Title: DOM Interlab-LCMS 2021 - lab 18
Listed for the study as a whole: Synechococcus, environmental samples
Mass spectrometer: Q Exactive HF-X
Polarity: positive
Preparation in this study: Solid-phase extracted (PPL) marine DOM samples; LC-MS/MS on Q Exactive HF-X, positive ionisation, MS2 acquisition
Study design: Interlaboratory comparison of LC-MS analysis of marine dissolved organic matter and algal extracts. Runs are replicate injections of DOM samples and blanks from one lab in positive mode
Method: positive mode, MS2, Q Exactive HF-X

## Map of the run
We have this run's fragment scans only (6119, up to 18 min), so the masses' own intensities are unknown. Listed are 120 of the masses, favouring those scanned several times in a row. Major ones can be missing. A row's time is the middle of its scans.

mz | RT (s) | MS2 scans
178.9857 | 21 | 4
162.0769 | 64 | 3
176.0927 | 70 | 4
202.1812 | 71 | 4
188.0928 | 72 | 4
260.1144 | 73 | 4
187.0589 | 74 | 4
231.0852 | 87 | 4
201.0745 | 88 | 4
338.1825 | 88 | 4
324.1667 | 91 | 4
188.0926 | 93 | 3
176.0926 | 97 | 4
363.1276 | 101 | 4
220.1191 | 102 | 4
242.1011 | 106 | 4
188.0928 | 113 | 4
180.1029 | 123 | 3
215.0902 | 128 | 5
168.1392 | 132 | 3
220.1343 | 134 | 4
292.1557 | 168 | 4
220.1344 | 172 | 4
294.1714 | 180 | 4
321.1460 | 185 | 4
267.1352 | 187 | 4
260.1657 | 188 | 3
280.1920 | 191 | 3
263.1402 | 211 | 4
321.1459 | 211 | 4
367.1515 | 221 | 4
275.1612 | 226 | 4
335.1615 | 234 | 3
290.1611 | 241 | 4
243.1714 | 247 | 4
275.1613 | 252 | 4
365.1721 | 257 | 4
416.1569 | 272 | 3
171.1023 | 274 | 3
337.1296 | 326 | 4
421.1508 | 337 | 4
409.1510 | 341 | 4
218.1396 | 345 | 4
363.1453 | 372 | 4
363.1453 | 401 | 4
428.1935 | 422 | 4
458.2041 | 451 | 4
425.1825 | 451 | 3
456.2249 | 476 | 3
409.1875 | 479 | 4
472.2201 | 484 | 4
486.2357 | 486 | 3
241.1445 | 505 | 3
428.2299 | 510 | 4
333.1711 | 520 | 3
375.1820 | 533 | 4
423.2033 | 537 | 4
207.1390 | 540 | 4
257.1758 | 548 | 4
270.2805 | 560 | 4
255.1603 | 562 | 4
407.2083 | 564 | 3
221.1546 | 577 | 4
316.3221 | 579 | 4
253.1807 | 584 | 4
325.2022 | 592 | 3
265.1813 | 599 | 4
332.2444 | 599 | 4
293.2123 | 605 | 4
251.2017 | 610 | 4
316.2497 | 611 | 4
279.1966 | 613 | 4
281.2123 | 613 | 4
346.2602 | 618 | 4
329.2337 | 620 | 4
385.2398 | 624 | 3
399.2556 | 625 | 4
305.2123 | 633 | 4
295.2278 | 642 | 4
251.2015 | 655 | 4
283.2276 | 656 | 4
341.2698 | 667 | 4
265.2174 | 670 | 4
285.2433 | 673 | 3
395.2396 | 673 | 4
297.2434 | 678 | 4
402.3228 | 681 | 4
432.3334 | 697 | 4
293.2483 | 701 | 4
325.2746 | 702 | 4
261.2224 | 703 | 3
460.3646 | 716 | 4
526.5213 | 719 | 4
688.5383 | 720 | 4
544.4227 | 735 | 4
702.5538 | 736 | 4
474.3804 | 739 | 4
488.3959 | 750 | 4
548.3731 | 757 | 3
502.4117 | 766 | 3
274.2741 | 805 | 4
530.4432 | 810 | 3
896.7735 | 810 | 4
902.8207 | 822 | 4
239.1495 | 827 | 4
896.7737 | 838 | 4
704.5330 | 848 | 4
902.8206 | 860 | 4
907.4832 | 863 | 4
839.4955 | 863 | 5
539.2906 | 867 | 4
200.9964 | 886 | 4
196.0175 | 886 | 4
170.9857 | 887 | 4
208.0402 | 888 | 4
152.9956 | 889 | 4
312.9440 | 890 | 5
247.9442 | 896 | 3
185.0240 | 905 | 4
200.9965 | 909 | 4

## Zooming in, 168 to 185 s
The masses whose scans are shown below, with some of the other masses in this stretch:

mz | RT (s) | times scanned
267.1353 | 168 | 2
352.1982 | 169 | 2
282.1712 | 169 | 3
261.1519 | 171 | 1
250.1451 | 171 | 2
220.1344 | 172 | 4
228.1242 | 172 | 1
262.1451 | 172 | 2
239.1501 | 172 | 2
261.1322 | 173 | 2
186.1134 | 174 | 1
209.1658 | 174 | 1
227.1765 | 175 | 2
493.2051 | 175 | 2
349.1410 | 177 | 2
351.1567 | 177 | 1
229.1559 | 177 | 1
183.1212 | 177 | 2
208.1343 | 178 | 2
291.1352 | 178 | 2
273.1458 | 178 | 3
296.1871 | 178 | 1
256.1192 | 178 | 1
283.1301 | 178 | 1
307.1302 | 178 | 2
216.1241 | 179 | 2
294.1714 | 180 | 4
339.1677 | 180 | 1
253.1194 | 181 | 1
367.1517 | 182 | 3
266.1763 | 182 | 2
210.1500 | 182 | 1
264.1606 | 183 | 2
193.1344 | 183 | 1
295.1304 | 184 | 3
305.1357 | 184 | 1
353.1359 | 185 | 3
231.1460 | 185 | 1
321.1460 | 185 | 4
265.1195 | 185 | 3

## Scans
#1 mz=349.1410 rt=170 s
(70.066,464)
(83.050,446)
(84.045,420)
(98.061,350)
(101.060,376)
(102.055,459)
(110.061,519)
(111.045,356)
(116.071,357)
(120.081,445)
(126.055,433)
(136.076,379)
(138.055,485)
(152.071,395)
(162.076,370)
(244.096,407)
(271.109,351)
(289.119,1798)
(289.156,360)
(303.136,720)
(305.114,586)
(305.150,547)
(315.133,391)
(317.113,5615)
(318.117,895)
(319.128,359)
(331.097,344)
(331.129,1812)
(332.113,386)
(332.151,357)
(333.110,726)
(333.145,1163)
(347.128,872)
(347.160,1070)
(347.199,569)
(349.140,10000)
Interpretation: The ion is C17H21N2O6+. Estimated probability 0.98.
Peaks: 349.140: C17H21N2O6+ precursor | 333.110: C16H17N2O6+ loss of CH4 | 332.113: C17H18NO6+ loss of NH3 | 331.129: C17H19N2O5+ loss of H2O | 319.128: C16H19N2O5+ loss of CH2O | 317.113: C16H17N2O5+ loss of CH4O | 305.150: C16H21N2O4+ loss of CO2 | 305.114: C15H17N2O5+ loss of C2H4O | 303.136: C16H19N2O4+ loss of CH2O2 | 289.119: C15H17N2O4+ loss of C2H4O2 | 271.109: C15H15N2O3+ loss of C2H6O3 | 162.076: C6H12NO4+ loss of C11H9NO2 | 152.071: C8H10NO2+ loss of C9H11NO4 | 138.055: C7H8NO2+ | 136.076: C8H10NO+ | 126.055: C6H8NO2+ | 120.081: C8H10N+ | 116.071: C5H10NO2+ | 111.045: C6H7O2+ | 110.061: C6H8NO+ | 102.055: C4H8NO2+ | 101.060: C5H9O2+ | 98.061: C5H8NO+ | 84.045: C4H6NO+ | 83.050: C5H7O+ | 70.066: C4H8N+

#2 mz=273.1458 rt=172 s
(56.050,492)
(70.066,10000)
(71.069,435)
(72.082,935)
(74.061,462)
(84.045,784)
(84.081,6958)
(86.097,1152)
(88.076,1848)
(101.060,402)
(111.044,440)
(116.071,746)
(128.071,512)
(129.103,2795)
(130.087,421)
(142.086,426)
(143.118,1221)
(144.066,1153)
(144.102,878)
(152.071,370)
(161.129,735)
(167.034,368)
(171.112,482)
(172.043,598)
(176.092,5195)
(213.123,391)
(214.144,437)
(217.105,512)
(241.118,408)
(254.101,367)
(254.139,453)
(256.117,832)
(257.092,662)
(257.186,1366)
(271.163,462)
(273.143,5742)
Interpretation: Ion C12H21N2O5+, likely [M+H]+ of C12H20N2O5; structure open. Estimated probability 0.96. Class: Carboxylic acids and derivatives.
Peaks: 273.143: C12H21N2O5+ precursor | 241.118: C11H17N2O4+ loss of CH4O | 214.144: C11H20NO3+ loss of CHNO2 | 176.092: C7H14NO4+ loss of C5H7NO | 171.112: C8H15N2O2+ loss of C4H6O3 | 161.129: C7H17N2O2+ loss of C5H4O3 | 144.102: C7H14NO2+ loss of C5H7NO3 | 144.066: C6H10NO3+ loss of C6H11NO2 | 143.118: C7H15N2O+ loss of C5H6O4 | 142.086: C7H12NO2+ loss of C5H9NO3 | 130.087: C6H12NO2+ loss of C6H9NO3 | 129.103: C6H13N2O+ loss of C6H8O4 | 128.071: C6H10NO2+ loss of C6H11NO3 | 116.071: C5H10NO2+ loss of C7H11NO3 | 111.044: C6H7O2+ loss of C6H14N2O3 | 101.060: C5H9O2+ loss of C7H12N2O3 | 88.076: C4H10NO+ loss of C8H11NO4 | 86.097: C5H12N+ loss of C7H9NO5 | 84.081: C5H10N+ loss of C7H11NO5 | 84.045: C4H6NO+ loss of C8H15NO4 | 74.061: C3H8NO+ loss of C9H13NO4 | 72.082: C4H10N+ | 70.066: C4H8N+ | 56.050: C3H6N+

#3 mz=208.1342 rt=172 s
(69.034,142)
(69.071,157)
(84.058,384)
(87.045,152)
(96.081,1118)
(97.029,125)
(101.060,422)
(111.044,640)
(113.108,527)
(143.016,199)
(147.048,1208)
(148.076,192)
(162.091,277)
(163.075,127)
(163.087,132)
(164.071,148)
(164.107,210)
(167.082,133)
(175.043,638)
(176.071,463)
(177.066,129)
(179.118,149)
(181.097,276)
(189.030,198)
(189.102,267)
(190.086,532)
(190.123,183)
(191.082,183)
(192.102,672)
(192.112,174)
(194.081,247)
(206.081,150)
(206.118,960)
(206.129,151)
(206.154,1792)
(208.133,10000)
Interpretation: Ion formula probably C12H18NO2+.

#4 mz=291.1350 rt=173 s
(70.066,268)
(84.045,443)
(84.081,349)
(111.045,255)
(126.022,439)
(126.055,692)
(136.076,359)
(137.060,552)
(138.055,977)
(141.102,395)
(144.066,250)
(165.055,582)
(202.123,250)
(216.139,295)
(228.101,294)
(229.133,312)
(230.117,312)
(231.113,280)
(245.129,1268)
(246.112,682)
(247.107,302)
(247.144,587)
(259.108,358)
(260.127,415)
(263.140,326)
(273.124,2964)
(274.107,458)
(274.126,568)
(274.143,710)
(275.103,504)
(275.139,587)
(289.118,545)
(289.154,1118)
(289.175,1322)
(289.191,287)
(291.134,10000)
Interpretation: Ion C15H19N2O4+, likely [M+H]+ of C15H18N2O4; structure open. Estimated probability 0.71.
Peaks: 291.134: C15H19N2O4+ precursor | 275.103: C14H15N2O4+ loss of CH4 | 274.107: C15H16NO4+ loss of NH3 | 273.124: C15H17N2O3+ loss of H2O | 263.140: C14H19N2O3+ loss of CO | 259.108: C14H15N2O3+ loss of CH4O | 247.144: C14H19N2O2+ loss of CO2 | 247.107: C13H15N2O3+ loss of C2H4O | 246.112: C14H16NO3+ loss of CH3NO | 245.129: C14H17N2O2+ loss of CH2O2 | 231.113: C13H15N2O2+ loss of C2H4O2 | 229.133: C14H17N2O+ loss of CH2O3 | 228.101: C14H14NO2+ loss of CH5NO2 | 216.139: C14H18NO+ loss of CHNO3 | 202.123: C13H16NO+ loss of C2H3NO3 | 165.055: C9H9O3+ loss of C6H10N2O | 144.066: C6H10NO3+ loss of C9H9NO | 141.102: C7H13N2O+ loss of C8H6O3 | 138.055: C7H8NO2+ loss of C8H11NO2 | 137.060: C8H9O2+ loss of C7H10N2O2 | 136.076: C8H10NO+ loss of C7H9NO3 | 126.055: C6H8NO2+ loss of C9H11NO2 | 111.045: C6H7O2+ loss of C9H12N2O2 | 84.081: C5H10N+ | 84.045: C4H6NO+ | 70.066: C4H8N+
Candidates for C15H18N2O4 [M+H]+, with the chance of each: CC(C(=O)NC(Cc1ccc(O)cc1)C(=O)O)=C1CNC1, p=0.09 | O=C(O)C(Cc1ccc(O)cc1)NC(=O)C1CCC=CN1 (in silico), p=0.06 | NC1C=CC(C(=O)NC(Cc2ccc(O)cc2)C(=O)O)C1, p=0.04 | 2-(butanoylamino)-3-(5-hydroxy-1H-indol-3-yl)propanoic acid, CCCC(=O)NC(Cc1c[nH]c2ccc(O)cc12)C(=O)O, p=0.03 | other, p=0.78

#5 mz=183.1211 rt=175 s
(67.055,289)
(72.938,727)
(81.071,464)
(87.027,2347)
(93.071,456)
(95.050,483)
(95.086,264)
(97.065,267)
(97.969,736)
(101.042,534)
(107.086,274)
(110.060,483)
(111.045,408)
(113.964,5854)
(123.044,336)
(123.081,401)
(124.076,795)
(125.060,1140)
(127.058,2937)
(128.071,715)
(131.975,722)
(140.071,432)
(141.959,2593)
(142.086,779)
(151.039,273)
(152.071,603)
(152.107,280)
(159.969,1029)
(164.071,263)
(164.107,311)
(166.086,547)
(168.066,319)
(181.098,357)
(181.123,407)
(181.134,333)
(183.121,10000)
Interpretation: Ion formula probably C11H19S+. This spectrum alone may not be enough to confirm it.

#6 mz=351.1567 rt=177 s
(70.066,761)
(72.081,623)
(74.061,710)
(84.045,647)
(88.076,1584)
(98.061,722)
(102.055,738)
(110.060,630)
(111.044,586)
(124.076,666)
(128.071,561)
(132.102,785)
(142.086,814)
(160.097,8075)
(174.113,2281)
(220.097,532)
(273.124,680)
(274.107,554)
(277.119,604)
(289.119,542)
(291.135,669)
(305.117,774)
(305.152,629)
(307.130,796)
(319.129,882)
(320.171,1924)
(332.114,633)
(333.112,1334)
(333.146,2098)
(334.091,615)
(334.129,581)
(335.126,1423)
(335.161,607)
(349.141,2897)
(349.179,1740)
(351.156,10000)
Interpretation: Ion formula probably C17H23N2O6+. Estimated probability 0.62.
Peaks: 351.156: C17H23N2O6+ precursor | 335.126: C16H19N2O6+ loss of CH4 | 334.129: C17H20NO6+ loss of NH3 | 333.146: C17H21N2O5+ loss of H2O | 319.129: C16H19N2O5+ loss of CH4O | 307.130: C15H19N2O5+ loss of C2H4O | 305.152: C16H21N2O4+ loss of CH2O2 | 291.135: C15H19N2O4+ loss of C2H4O2 | 289.119: C15H17N2O4+ loss of C2H6O2 | 277.119: C14H17N2O4+ loss of C3H6O2 | 274.107: C15H16NO4+ loss of C2H7NO2 | 273.124: C15H17N2O3+ loss of C2H6O3 | 220.097: C12H14NO3+ loss of C5H9NO3 | 174.113: C8H16NO3+ loss of C9H7NO3 | 160.097: C7H14NO3+ loss of C10H9NO3 | 142.086: C7H12NO2+ | 132.102: C6H14NO2+ | 128.071: C6H10NO2+ | 124.076: C7H10NO+ | 111.044: C6H7O2+ | 110.060: C6H8NO+ | 102.055: C4H8NO2+ | 98.061: C5H8NO+ | 88.076: C4H10NO+ | 84.045: C4H6NO+ | 74.061: C3H8NO+ | 72.081: C4H10N+ | 70.066: C4H8N+

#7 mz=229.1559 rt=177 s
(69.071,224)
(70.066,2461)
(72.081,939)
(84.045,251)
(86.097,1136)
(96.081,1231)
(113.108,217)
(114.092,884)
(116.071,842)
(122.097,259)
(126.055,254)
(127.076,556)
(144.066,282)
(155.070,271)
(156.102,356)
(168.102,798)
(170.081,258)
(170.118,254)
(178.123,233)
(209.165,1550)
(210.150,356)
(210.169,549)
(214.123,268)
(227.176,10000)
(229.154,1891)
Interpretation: The ion is C11H21N2O3+. This scan alone may not settle the call.

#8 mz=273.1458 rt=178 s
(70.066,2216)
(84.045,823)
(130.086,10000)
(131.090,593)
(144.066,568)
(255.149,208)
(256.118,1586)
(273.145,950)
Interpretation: Ion C12H21N2O5+, likely [M+H]+ of C12H20N2O5; structure open. Estimated probability 0.99. Class: Carboxylic acids and derivatives.
Peaks: 273.145: C12H21N2O5+ precursor | 256.118: C12H18NO5+ loss of NH3 | 144.066: C6H10NO3+ loss of C6H11NO2 | 130.086: C6H12NO2+ loss of C6H9NO3 | 84.045: C4H6NO+ loss of C8H15NO4 | 70.066: C4H8N+
Candidates for C12H20N2O5 [M+H]+, with the chance of each: COC(=O)C(N)CCC(=O)N1CCCC1C(=O)OC (in silico), p=0.17 | other, p=0.83

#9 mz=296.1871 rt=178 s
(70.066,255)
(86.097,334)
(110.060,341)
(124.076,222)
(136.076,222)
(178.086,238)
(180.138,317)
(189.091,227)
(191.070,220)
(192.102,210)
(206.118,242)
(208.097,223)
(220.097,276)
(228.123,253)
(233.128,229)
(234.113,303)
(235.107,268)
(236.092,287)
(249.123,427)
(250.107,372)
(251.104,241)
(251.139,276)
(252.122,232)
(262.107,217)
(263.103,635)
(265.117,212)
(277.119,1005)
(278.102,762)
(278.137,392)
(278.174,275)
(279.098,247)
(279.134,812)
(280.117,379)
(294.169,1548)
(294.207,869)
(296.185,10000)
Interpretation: Ion C16H26NO4+, likely [M+H]+ of C16H25NO4; structure open.

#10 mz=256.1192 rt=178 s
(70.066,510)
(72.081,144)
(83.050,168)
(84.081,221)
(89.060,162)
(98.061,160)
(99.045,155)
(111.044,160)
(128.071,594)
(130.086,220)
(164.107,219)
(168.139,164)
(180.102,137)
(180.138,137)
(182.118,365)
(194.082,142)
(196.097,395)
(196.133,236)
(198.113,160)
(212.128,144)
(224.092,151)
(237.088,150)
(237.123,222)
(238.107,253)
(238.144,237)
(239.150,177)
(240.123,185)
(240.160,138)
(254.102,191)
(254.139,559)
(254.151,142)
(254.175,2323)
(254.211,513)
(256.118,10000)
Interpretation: Comes out with scan 2, and the two masses fit one molecule, C12H20N2O5, as [M+H]+ there and [M+H-NH3]+ here. That would make the ion C12H18NO5+.

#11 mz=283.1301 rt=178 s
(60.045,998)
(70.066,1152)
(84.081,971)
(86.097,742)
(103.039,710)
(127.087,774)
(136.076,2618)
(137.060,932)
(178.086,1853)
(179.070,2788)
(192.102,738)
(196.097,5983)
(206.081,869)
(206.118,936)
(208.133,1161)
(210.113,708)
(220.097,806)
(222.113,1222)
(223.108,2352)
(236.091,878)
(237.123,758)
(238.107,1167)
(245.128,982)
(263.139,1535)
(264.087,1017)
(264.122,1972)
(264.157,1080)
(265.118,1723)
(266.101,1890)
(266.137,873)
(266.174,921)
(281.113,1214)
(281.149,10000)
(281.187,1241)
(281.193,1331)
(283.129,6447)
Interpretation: Ion C13H19N2O5+, likely [M+H]+ of C13H18N2O5; structure open. Estimated probability 0.95.
Peaks: 283.129: C13H19N2O5+ precursor | 265.118: C13H17N2O4+ loss of H2O | 238.107: C12H16NO4+ loss of CH3NO | 237.123: C12H17N2O3+ loss of CH2O2 | 236.091: C12H14NO4+ loss of CH5NO | 223.108: C11H15N2O3+ loss of C2H4O2 | 222.113: C12H16NO3+ loss of CH3NO2 | 220.097: C12H14NO3+ loss of CH5NO2 | 210.113: C11H16NO3+ loss of C2H3NO2 | 208.133: C12H18NO2+ loss of CHNO3 | 206.118: C12H16NO2+ loss of CH3NO3 | 206.081: C11H12NO3+ loss of C2H7NO2 | 196.097: C10H14NO3+ loss of C3H5NO2 | 192.102: C11H14NO2+ loss of C2H5NO3 | 179.070: C10H11O3+ loss of C3H8N2O2 | 178.086: C10H12NO2+ loss of C3H7NO3 | 137.060: C8H9O2+ loss of C5H10N2O3 | 136.076: C8H10NO+ loss of C5H9NO4 | 127.087: C6H11N2O+ loss of C7H8O4 | 103.039: C4H7O3+ loss of C9H12N2O2 | 86.097: C5H12N+ loss of C8H7NO5 | 84.081: C5H10N+ loss of C8H9NO5 | 70.066: C4H8N+ | 60.045: C2H6NO+

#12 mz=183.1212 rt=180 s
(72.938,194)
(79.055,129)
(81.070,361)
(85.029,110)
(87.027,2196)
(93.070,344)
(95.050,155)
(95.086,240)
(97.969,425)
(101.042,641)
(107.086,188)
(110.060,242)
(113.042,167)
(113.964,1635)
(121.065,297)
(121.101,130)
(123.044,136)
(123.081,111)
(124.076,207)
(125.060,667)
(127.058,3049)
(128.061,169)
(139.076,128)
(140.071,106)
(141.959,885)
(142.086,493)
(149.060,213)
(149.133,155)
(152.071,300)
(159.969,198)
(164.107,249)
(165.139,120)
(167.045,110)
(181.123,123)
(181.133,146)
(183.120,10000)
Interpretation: Precursor loses C4H8 to 127.058. Small ions: 149.133 C11H17+, 107.086 C8H11+, 95.086 C7H11+, 93.070 C7H9+, 81.070 C6H9+.

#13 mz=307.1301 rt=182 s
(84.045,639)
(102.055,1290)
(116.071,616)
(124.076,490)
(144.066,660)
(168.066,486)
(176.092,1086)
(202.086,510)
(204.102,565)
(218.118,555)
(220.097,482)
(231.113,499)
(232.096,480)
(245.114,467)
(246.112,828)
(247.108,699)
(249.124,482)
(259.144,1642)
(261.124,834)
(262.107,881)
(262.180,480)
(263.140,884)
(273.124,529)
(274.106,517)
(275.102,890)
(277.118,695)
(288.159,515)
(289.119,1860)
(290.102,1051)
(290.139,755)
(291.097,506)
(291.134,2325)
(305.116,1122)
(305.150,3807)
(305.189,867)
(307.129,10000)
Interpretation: Ion formula probably C15H19N2O5+. Estimated probability 0.78.
Peaks: 307.129: C15H19N2O5+ precursor | 291.097: C14H15N2O5+ loss of CH4 | 290.102: C15H16NO5+ loss of NH3 | 289.119: C15H17N2O4+ loss of H2O | 277.118: C14H17N2O4+ loss of CH2O | 275.102: C14H15N2O4+ loss of CH4O | 263.140: C14H19N2O3+ loss of CO2 | 262.107: C14H16NO4+ loss of CH3NO | 261.124: C14H17N2O3+ loss of CH2O2 | 249.124: C13H17N2O3+ loss of C2H2O2 | 247.108: C13H15N2O3+ loss of C2H4O2 | 246.112: C14H16NO3+ loss of CH3NO2 | 231.113: C13H15N2O2+ loss of C2H4O3 | 220.097: C12H14NO3+ loss of C3H5NO2 | 218.118: C13H16NO2+ loss of C2H3NO3 | 204.102: C12H14NO2+ loss of C3H5NO3 | 202.086: C12H12NO2+ loss of C3H7NO3 | 176.092: C7H14NO4+ loss of C8H5NO | 168.066: C8H10NO3+ loss of C7H9NO2 | 144.066: C6H10NO3+ loss of C9H9NO2 | 124.076: C7H10NO+ loss of C8H9NO4 | 116.071: C5H10NO2+ loss of C10H9NO3 | 102.055: C4H8NO2+ | 84.045: C4H6NO+

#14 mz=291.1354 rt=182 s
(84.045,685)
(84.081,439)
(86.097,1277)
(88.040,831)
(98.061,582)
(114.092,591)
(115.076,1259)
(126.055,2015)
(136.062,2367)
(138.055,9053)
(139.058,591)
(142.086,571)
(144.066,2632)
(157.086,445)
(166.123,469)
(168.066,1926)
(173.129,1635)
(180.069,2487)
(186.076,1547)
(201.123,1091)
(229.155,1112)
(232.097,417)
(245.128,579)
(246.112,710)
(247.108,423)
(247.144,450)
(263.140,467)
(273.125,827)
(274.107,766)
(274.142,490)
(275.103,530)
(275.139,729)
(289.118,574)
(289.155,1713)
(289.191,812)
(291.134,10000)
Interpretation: Ion formula probably C15H19N2O4+. Estimated probability 0.84.
Peaks: 291.134: C15H19N2O4+ precursor | 275.103: C14H15N2O4+ loss of CH4 | 274.107: C15H16NO4+ loss of NH3 | 273.125: C15H17N2O3+ loss of H2O | 263.140: C14H19N2O3+ loss of CO | 247.144: C14H19N2O2+ loss of CO2 | 247.108: C13H15N2O3+ loss of C2H4O | 246.112: C14H16NO3+ loss of CH3NO | 245.128: C14H17N2O2+ loss of CH2O2 | 232.097: C13H14NO3+ loss of C2H5NO | 186.076: C8H12NO4+ loss of C7H7N | 180.069: C12H8N2+• | 168.066: C8H10NO3+ loss of C7H9NO | 166.123: C10H16NO+ loss of C5H3NO3 | 157.086: C8H13O3+ loss of C7H6N2O | 144.066: C6H10NO3+ loss of C9H9NO | 142.086: C7H12NO2+ loss of C8H7NO2 | 138.055: C7H8NO2+ loss of C8H11NO2 | 126.055: C6H8NO2+ loss of C9H11NO2 | 115.076: C6H11O2+ loss of C9H8N2O2 | 114.092: C6H12NO+ loss of C9H7NO3 | 98.061: C5H8NO+ loss of C10H11NO3 | 88.040: C3H6NO2+ | 86.097: C5H12N+ | 84.081: C5H10N+ | 84.045: C4H6NO+

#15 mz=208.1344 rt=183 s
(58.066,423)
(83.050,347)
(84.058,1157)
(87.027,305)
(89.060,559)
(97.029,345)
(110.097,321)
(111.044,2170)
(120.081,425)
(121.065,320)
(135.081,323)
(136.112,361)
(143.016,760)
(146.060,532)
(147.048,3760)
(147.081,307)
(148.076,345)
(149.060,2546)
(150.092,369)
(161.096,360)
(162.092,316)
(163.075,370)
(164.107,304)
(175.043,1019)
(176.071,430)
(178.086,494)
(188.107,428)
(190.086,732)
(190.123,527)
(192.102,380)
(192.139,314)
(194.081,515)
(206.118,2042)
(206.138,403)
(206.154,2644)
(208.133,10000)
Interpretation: Ion formula probably C12H18NO2+.

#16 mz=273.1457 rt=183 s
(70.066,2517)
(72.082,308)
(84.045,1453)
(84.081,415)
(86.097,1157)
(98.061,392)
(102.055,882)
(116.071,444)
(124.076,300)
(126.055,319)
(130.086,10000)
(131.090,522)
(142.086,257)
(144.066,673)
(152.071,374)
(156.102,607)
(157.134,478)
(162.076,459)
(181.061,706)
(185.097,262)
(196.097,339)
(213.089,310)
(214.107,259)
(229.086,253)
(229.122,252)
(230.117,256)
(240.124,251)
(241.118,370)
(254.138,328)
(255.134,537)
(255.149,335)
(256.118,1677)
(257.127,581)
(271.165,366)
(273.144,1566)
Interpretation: Ion C12H21N2O5+, likely [M+H]+ of C12H20N2O5; structure open. Estimated probability 0.94.
Peaks: 273.144: C12H21N2O5+ precursor | 256.118: C12H18NO5+ loss of NH3 | 255.134: C12H19N2O4+ loss of H2O | 162.076: C6H12NO4+ loss of C6H9NO | 157.134: C8H17N2O+ loss of C4H4O4 | 156.102: C8H14NO2+ loss of C4H7NO3 | 144.066: C6H10NO3+ loss of C6H11NO2 | 130.086: C6H12NO2+ loss of C6H9NO3 | 116.071: C5H10NO2+ loss of C7H11NO3 | 102.055: C4H8NO2+ loss of C8H13NO3 | 86.097: C5H12N+ loss of C7H9NO5 | 84.081: C5H10N+ loss of C7H11NO5 | 84.045: C4H6NO+ loss of C8H15NO4 | 70.066: C4H8N+
Candidates for C12H20N2O5 [M+H]+, with the chance of each: COC(=O)C(N)CCC(=O)N1CCCC1C(=O)OC (in silico), p=0.17 | other, p=0.83

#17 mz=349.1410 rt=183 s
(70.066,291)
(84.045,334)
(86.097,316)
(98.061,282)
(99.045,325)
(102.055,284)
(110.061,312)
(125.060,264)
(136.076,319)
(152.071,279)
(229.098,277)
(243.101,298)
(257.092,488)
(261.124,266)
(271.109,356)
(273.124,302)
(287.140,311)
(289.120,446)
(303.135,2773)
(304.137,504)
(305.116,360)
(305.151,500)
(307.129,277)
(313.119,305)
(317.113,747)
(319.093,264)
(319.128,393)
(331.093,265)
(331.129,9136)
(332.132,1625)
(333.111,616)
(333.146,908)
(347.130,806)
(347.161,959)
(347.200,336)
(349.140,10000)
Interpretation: Ion C17H21N2O6+, likely [M+H]+ of C17H20N2O6; structure open. Estimated probability 0.82.
Peaks: 349.140: C17H21N2O6+ precursor | 333.111: C16H17N2O6+ loss of CH4 | 331.129: C17H19N2O5+ loss of H2O | 319.128: C16H19N2O5+ loss of CH2O | 317.113: C16H17N2O5+ loss of CH4O | 305.151: C16H21N2O4+ loss of CO2 | 303.135: C16H19N2O4+ loss of CH2O2 | 289.120: C15H17N2O4+ loss of C2H4O2 | 257.092: C14H13N2O3+ loss of C3H8O3

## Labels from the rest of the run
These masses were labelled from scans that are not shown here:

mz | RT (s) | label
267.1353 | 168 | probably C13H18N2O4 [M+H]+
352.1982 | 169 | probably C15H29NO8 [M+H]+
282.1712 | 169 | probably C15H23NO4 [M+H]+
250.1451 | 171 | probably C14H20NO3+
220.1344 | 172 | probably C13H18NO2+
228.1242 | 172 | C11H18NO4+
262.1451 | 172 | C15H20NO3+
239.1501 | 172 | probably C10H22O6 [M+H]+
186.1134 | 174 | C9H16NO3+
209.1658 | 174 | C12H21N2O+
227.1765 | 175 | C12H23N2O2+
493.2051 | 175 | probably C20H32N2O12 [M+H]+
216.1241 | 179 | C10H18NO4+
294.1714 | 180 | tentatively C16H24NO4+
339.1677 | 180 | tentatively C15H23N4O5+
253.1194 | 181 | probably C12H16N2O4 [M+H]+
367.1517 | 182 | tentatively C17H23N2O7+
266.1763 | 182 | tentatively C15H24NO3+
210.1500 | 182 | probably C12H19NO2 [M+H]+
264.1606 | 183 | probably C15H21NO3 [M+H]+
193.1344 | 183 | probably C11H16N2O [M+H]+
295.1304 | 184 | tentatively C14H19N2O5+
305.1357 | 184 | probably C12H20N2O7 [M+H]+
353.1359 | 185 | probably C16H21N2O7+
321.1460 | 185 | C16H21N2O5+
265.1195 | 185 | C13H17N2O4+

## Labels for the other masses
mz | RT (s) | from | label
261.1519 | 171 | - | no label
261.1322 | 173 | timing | probably [M+Na]+ of the molecule that gives 239.1501 (C10H22O6)
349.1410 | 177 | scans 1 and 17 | probably C17H20N2O6 [M+H]+
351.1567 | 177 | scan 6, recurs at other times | tentatively C17H23N2O6+ (perhaps background, or a peak's tail)
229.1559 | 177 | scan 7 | probably C11H21N2O3+
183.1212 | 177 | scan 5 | tentatively C11H19S+
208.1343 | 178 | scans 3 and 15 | tentatively C12H18NO2+
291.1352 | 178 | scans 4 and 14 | probably C15H18N2O4 [M+H]+
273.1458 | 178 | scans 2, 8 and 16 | probably C12H20N2O5 [M+H]+
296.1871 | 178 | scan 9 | probably C16H25NO4 [M+H]+
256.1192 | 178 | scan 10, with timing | probably [M+H-NH3]+ of the molecule that gives 273.1458 (C12H20N2O5)
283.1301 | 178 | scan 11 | probably C13H18N2O5 [M+H]+
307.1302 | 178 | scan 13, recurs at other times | tentatively C15H19N2O5+ (perhaps background, or a peak's tail)
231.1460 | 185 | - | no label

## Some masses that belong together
- At 172 s, 2 masses probably come from one molecule, C10H22O6: 239.1501 [M+H]+ and 261.1322 [M+Na]+.
- At 178 s, 2 masses probably come from one molecule, C12H20N2O5: 273.1458 [M+H]+ and 256.1192 [M+H-NH3]+.